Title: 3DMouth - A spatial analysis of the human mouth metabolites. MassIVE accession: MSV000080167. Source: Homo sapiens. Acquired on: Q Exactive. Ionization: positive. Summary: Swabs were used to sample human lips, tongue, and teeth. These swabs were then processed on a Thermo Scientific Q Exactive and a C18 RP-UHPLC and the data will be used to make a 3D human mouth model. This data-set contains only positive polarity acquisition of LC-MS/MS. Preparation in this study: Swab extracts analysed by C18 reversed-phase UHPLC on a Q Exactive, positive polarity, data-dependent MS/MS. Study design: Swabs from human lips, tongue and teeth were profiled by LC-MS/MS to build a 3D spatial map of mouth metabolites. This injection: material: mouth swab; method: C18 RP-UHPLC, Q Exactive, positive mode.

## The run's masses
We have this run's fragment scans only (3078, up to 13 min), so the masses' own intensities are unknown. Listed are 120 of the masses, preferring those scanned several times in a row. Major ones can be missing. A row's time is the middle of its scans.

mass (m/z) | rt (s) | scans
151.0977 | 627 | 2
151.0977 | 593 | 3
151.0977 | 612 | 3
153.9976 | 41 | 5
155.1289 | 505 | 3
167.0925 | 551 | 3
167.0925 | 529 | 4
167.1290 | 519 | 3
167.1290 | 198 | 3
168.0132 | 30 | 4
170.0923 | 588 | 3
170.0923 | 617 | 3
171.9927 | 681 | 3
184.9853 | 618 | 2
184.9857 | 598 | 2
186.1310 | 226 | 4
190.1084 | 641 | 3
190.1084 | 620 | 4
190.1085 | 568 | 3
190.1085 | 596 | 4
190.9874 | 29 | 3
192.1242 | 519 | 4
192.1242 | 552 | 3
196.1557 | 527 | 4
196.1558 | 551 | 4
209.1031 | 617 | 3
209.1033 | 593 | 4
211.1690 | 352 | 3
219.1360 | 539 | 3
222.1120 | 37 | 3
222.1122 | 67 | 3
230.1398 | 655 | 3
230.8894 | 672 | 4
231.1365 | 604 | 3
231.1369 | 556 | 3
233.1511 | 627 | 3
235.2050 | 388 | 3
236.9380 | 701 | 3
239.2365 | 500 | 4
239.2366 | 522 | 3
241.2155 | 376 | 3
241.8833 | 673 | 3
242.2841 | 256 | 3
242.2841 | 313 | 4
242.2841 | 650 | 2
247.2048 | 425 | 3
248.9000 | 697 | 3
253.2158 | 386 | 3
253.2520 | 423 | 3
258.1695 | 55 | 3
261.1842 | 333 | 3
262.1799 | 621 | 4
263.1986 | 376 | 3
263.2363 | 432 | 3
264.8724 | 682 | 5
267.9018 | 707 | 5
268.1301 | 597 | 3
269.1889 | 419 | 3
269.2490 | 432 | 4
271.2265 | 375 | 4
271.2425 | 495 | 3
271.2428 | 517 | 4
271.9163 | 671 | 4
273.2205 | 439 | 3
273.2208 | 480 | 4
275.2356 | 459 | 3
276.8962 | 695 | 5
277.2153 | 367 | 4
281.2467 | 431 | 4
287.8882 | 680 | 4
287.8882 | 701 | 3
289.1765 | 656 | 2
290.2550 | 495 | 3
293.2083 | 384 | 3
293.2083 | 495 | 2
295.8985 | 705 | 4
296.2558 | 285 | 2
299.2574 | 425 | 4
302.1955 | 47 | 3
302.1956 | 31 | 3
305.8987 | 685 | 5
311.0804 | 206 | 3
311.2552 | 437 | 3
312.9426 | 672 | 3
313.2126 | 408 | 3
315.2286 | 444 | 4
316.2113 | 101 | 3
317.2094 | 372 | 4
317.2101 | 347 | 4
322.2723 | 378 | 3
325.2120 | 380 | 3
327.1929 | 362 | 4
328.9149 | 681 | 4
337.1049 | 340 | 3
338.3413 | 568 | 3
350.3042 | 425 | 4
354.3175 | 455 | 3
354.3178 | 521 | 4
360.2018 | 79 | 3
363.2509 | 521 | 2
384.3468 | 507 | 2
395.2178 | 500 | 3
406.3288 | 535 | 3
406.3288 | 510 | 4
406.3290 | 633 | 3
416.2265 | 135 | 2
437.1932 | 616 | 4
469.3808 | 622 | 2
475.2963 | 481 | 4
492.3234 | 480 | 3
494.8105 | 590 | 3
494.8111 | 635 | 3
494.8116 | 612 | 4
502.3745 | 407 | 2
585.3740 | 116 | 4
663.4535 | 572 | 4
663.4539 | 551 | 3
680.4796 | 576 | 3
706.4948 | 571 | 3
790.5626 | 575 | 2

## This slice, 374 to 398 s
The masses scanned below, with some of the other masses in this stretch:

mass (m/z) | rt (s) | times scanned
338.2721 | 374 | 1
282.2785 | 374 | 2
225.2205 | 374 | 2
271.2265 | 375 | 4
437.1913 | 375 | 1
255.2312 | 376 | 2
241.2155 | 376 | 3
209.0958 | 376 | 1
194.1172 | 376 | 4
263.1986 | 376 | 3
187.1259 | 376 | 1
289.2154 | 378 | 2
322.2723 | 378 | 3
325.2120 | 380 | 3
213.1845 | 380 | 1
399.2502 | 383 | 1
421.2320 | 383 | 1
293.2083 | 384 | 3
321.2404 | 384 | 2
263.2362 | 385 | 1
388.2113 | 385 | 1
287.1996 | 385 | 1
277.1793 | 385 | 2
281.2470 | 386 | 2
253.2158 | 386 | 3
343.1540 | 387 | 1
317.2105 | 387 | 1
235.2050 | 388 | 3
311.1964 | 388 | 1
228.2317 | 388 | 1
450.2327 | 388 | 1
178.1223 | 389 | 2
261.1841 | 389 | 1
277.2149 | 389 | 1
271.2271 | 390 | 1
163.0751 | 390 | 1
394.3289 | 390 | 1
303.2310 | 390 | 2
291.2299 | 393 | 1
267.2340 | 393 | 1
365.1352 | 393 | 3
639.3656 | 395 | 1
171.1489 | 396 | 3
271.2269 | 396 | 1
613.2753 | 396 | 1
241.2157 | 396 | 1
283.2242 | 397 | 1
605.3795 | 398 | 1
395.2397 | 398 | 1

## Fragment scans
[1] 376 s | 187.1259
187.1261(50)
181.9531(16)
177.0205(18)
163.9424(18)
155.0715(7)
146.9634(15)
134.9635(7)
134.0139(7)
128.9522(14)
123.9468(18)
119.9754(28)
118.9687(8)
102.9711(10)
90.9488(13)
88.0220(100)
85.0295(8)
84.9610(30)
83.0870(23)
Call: Ion formula probably C9H19N2S+. The call may need more than this one scan.

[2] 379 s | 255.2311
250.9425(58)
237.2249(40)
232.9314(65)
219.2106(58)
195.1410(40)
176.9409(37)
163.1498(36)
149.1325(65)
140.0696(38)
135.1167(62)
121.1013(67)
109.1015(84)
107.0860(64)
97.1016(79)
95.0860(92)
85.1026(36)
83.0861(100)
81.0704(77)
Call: The ion is C16H31O2+. Confidence 1.00. Likely class: Fatty Acyls.
Peak assignments:
  219.2106 = C16H27+
  135.1167 = C10H15+
  121.1013 = C9H13+
  109.1015 = C8H13+
  107.0860 = C8H11+
  97.1016 = C7H13+
  95.0860 = C7H11+
  83.0861 = C6H11+
  81.0704 = C6H9+

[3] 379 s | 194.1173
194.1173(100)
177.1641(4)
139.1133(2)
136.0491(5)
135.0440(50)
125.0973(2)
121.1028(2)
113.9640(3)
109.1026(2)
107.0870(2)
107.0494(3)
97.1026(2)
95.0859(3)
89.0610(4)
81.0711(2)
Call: Ion formula probably C11H16NO2+. This scan alone may not settle the call. Confidence 0.90.
Peak assignments:
  194.1173 = C11H16NO2+ (precursor)
  139.1133 = C9H15O+
  135.0440 = C8H7O2+
  125.0973 = C8H13O+
  109.1026 = C8H13+
  107.0870 = C8H11+
  107.0494 = C7H7O+
  97.1026 = C7H13+
  95.0859 = C7H11+
  81.0711 = C6H9+

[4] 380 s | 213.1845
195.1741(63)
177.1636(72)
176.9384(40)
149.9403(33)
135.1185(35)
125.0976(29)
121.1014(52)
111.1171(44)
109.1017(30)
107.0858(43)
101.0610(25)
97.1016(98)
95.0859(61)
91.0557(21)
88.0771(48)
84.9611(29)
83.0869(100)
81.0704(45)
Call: The ion is C13H25O2+. This scan alone may not settle the call. Confidence 0.93.
Peak assignments:
  125.0976 = C8H13O+
  111.1171 = C8H15+
  109.1017 = C8H13+
  107.0858 = C8H11+
  101.0610 = C5H9O2+
  97.1016 = C7H13+
  95.0859 = C7H11+
  83.0869 = C6H11+
  81.0704 = C6H9+

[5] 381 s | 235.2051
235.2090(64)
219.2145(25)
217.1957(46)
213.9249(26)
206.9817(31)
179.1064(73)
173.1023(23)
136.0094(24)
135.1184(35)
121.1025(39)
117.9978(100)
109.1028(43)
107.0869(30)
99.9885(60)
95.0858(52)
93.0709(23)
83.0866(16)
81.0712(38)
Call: The ion is C16H27O+. This scan alone may not settle the call.

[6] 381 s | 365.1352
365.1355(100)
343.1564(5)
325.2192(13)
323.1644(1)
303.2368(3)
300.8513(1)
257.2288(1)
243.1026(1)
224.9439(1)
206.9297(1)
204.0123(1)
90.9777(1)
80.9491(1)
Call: The ion is C20H22NaO5+. Another ion of the same compound would help confirm this.

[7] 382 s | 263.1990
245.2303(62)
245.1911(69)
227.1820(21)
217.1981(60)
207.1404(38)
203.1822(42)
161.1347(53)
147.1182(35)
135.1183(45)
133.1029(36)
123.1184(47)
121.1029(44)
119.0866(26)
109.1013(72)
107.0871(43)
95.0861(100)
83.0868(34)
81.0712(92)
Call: Precursor loses H2O to 245.1911. Fragments with one fitting formula: 109.1013 C8H13+, 95.0861 C7H11+. No confident formula. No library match.

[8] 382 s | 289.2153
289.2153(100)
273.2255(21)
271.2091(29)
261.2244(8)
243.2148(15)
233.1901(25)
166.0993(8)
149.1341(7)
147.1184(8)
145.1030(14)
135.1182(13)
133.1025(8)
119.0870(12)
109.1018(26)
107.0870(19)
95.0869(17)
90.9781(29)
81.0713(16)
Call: Fragments with one fitting formula: 135.1182 C10H15+, 109.1018 C8H13+. No confident formula. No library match.

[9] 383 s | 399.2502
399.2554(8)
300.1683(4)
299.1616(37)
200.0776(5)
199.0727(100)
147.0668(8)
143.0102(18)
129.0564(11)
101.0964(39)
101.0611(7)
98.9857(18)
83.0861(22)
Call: The ion is C18H40O7P+. This scan alone may not settle the call.

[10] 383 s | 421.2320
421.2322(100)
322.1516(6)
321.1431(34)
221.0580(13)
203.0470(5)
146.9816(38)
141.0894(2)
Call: Likely formula C18H39O7P ([M+Na]+, ion C18H39NaO7P+).

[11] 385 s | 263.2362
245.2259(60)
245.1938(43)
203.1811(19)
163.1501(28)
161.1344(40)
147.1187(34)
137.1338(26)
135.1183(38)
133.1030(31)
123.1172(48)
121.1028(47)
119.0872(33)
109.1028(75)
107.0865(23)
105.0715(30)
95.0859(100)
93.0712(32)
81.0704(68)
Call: Fragments with one fitting formula: 123.1172 C9H15+, 107.0865 C8H11+, 95.0859 C7H11+, 81.0704 C6H9+. No confident formula. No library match.

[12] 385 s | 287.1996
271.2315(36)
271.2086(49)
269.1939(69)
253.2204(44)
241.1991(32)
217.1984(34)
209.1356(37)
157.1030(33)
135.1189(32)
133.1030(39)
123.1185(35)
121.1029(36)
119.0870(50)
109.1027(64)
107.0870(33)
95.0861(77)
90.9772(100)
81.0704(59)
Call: Fragments with one fitting formula: 95.0861 C7H11+, 81.0704 C6H9+. No confident formula. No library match.

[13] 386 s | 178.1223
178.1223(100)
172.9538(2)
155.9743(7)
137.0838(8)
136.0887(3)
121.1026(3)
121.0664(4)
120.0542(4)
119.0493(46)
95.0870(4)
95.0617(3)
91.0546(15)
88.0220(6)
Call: The ion is C11H16NO+. This scan alone may not settle the call. Confidence 0.98.
Peak assignments:
  178.1223 = C11H16NO+ (precursor)
  137.0838 = C8H11NO+•
  121.1026 = C9H13+
  119.0493 = C8H7O+
  91.0546 = C7H7+
Possible structures for C11H16NO [M]+ (probability):
  trimethyl(phenacyl)azanium, C[N+](C)(C)CC(=O)c1ccccc1: 14%
  [(E)-2-(4-hydroxyphenyl)ethenyl]-trimethylazanium, C[N+](C)(C)C=Cc1ccc(O)cc1: 4%
  trimethyl-(4-methylbenzoyl)azanium, Cc1ccc(C(=O)[N+](C)(C)C)cc1: 3%
  other: 79%

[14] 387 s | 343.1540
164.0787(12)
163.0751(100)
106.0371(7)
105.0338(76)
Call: Ion formula probably C20H23O5+. Another ion of the same compound would help confirm this. Confidence 0.69.
Peak assignments:
  163.0751 = C10H11O2+
  105.0338 = C7H5O+

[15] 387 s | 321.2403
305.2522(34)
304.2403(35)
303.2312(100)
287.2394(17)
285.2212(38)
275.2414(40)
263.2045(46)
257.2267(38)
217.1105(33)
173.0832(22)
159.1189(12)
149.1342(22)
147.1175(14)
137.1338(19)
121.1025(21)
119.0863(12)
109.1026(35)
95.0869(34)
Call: The ion is C20H33O3+. Another ion of the same compound would help confirm this.

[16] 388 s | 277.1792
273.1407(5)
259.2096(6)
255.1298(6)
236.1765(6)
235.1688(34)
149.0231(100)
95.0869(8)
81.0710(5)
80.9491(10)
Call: Ion formula probably C17H25O3+. Confidence 0.81.
Peak assignments:
  149.0231 = C8H5O3+
  95.0869 = C7H11+
  81.0710 = C6H9+

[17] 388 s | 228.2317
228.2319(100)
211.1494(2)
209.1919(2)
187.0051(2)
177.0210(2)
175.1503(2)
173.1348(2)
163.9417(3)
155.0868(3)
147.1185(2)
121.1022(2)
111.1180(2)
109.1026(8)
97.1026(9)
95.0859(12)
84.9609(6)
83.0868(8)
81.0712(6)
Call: Ion formula probably C14H30NO+. Confidence 0.86.
Peak assignments:
  228.2319 = C14H30NO+ (precursor)
  121.1022 = C9H13+
  111.1180 = C8H15+
  109.1026 = C8H13+
  97.1026 = C7H13+
  95.0859 = C7H11+
  83.0868 = C6H11+
  81.0712 = C6H9+

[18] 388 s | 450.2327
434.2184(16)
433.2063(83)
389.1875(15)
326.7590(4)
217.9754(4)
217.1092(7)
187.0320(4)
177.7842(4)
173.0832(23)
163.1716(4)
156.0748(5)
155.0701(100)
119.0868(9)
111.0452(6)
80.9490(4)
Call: Likely 1,4,7,14,17,20-hexaoxacyclohexacosane-8,13,21,26-tetrone, O=C1CCCCC(=O)OCCOCCOC(=O)CCCCC(=O)OCCOCCO1 (C20H32O10, [M+NH4]+). Confidence 0.72. Likely class: Carboxylic acids and derivatives.
Peak assignments:
  434.2184 = C20H34O10+•
  433.2063 = C20H33O10+
  217.1092 = C10H17O5+
  155.0701 = C8H11O3+
  119.0868 = C9H11+
  111.0452 = C6H7O2+
Possible structures for C20H32O10 [M+NH4]+ (probability):
  1,4,7,14,17,20-hexaoxacyclohexacosane-8,13,21,26-tetrone, O=C1CCCCC(=O)OCCOCCOC(=O)CCCCC(=O)OCCOCCO1: 72%
  other: 28%

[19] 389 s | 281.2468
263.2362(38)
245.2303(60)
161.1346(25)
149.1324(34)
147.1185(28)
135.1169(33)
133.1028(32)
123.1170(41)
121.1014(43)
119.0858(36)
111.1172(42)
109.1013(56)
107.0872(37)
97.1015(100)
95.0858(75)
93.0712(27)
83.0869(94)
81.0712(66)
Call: The ion is C18H33O2+. Confidence 1.00.
Peak assignments:
  149.1324 = C11H17+
  135.1169 = C10H15+
  123.1170 = C9H15+
  121.1014 = C9H13+
  119.0858 = C9H11+
  111.1172 = C8H15+
  109.1013 = C8H13+
  97.1015 = C7H13+
  95.0858 = C7H11+
  93.0712 = C7H9+
  83.0869 = C6H11+
  81.0712 = C6H9+

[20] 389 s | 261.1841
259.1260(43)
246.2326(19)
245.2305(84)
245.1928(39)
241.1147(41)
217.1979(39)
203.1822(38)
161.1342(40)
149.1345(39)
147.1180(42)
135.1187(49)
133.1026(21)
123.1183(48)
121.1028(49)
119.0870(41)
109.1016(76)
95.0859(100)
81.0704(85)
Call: The ion is C17H25O2+.

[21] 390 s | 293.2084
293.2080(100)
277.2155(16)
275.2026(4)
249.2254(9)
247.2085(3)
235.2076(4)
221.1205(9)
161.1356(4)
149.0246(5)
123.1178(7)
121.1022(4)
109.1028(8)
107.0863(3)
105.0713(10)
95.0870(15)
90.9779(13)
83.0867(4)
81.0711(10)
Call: Fragments with one fitting formula: 123.1178 C9H15+, 83.0867 C6H11+. No confident formula. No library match.

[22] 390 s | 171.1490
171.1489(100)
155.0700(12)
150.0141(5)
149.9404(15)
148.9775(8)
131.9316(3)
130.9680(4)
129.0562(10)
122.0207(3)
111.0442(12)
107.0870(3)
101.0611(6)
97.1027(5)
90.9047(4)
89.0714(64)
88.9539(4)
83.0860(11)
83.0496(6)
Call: Likely formula C9H18N2O ([M+H]+, ion C9H19N2O+). Confidence 0.76.
Peak assignments:
  171.1489 = C9H19N2O+ (precursor)
  89.0714 = C3H9N2O+
  83.0860 = C6H11+
  83.0496 = C5H7O+

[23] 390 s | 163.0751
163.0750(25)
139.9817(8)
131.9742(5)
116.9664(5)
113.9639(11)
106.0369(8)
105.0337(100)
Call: The ion is C10H11O2+. Confidence 0.94.
Peak assignments:
  163.0750 = C10H11O2+ (precursor)
  105.0337 = C7H5O+
Possible structures (probability):
  3-hydroxypropyl benzoate, O=C(OCCCO)c1ccccc1 as [M+H-H2O]+: 5%
  Benzoylacetone, CC(=O)CC(=O)c1ccccc1 as [M+H]+: 5%
  Allyl benzoate, C=CCOC(=O)c1ccccc1 as [M+H]+: 4%
  other: 86%

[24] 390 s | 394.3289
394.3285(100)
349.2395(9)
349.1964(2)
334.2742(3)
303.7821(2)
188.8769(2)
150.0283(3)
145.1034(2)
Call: Ion formula probably C22H45NNaO3+. Another ion of the same compound would help confirm this.

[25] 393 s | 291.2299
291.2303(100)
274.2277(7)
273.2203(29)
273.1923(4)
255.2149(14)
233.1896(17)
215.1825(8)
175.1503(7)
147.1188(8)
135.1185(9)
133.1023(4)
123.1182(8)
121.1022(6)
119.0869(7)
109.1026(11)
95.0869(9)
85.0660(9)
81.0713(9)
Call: Precursor loses H2O to 273.2203. Fragments with one fitting formula: 123.1182 C9H15+, 85.0660 C5H9O+. No confident formula. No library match.

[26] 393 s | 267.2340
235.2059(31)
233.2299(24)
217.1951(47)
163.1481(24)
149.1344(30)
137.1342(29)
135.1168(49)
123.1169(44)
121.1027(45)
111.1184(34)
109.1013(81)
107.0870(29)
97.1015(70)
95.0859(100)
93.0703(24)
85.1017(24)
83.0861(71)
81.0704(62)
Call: Fragments with one fitting formula: 97.1015 C7H13+, 95.0859 C7H11+, 93.0703 C7H9+, 85.1017 C6H13+, 83.0861 C6H11+, 81.0704 C6H9+. No confident formula. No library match.

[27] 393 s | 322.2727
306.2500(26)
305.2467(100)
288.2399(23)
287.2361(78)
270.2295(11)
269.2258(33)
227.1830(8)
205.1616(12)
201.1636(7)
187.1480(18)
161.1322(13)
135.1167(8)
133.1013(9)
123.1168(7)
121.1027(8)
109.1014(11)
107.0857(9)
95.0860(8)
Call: Precursor loses H2O + NH3 to 287.2361. Fragments with one fitting formula: 135.1167 C10H15+, 133.1013 C10H13+, 123.1168 C9H15+, 109.1014 C8H13+, 107.0857 C8H11+, 95.0860 C7H11+. No confident formula. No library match.

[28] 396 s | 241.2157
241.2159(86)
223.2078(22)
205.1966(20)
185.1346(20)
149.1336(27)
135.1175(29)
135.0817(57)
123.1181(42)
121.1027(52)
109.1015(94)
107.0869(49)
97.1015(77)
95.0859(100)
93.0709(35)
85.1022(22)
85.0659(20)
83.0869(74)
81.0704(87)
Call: The ion is C15H29O2+. Confidence 1.00.
Peak assignments:
  241.2159 = C15H29O2+ (precursor)
  223.2078 = C15H27O+
  205.1966 = C15H25+
  123.1181 = C9H15+
  121.1027 = C9H13+
  109.1015 = C8H13+
  107.0869 = C8H11+
  97.1015 = C7H13+
  95.0859 = C7H11+
  93.0709 = C7H9+
  85.1022 = C6H13+
  85.0659 = C5H9O+
  81.0704 = C6H9+

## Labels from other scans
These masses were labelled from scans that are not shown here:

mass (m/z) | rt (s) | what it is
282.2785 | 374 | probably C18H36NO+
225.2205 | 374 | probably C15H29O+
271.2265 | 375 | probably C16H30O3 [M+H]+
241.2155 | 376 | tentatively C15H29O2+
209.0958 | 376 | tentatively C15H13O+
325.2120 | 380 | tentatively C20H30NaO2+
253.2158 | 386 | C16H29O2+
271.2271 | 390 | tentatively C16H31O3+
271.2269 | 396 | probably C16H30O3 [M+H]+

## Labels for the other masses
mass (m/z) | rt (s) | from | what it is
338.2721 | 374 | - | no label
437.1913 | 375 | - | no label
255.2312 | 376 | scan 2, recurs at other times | C16H31O2+ (perhaps background, or a peak's tail)
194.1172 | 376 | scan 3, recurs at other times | tentatively C11H16NO2+ (perhaps background, or a peak's tail)
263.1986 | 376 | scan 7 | no label
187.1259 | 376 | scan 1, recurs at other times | tentatively C9H19N2S+ (perhaps background, or a peak's tail)
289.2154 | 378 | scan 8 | no label
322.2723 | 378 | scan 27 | no label
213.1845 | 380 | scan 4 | probably C13H25O2+
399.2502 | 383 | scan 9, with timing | probably [M+H]+ of the molecule that gives 421.2320 (C18H39O7P)
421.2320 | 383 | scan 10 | probably C18H39O7P [M+Na]+
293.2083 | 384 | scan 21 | no label
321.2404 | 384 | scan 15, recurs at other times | probably C20H33O3+ (perhaps background, or a peak's tail)
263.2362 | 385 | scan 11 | no label
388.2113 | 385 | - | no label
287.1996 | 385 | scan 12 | no label
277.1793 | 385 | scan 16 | tentatively C17H25O3+
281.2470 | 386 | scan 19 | C18H33O2+
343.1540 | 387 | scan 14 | tentatively C20H23O5+
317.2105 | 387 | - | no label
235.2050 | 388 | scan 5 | probably C16H27O+
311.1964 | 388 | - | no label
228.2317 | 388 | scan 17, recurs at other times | tentatively C14H30NO+ (perhaps background, or a peak's tail)
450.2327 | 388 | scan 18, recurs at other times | likely 1,4,7,14,17,20-hexaoxacyclohexacosane-8,13,21,26-tetrone, C20H32O10 [M+NH4]+, usually a lab contaminant (perhaps background, or a peak's tail)
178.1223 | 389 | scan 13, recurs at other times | probably C11H16NO+ (perhaps background, or a peak's tail)
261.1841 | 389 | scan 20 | probably C17H25O2+
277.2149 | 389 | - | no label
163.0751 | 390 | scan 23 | C10H11O2+
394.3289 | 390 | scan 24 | tentatively C22H45NNaO3+
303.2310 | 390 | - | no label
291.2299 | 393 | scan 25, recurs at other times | no label (perhaps background, or a peak's tail)
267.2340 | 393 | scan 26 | no label
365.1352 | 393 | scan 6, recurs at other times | probably C20H22NaO5+ (perhaps background, or a peak's tail)
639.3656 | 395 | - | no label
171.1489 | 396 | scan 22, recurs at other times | probably C9H18N2O [M+H]+ (perhaps background, or a peak's tail)
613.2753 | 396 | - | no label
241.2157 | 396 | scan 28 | C15H29O2+
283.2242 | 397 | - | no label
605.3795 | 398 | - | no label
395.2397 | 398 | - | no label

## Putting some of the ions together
- At 383 s, 2 masses probably come from one molecule, C18H39O7P: 421.2320 [M+Na]+ and 399.2502 [M+H]+.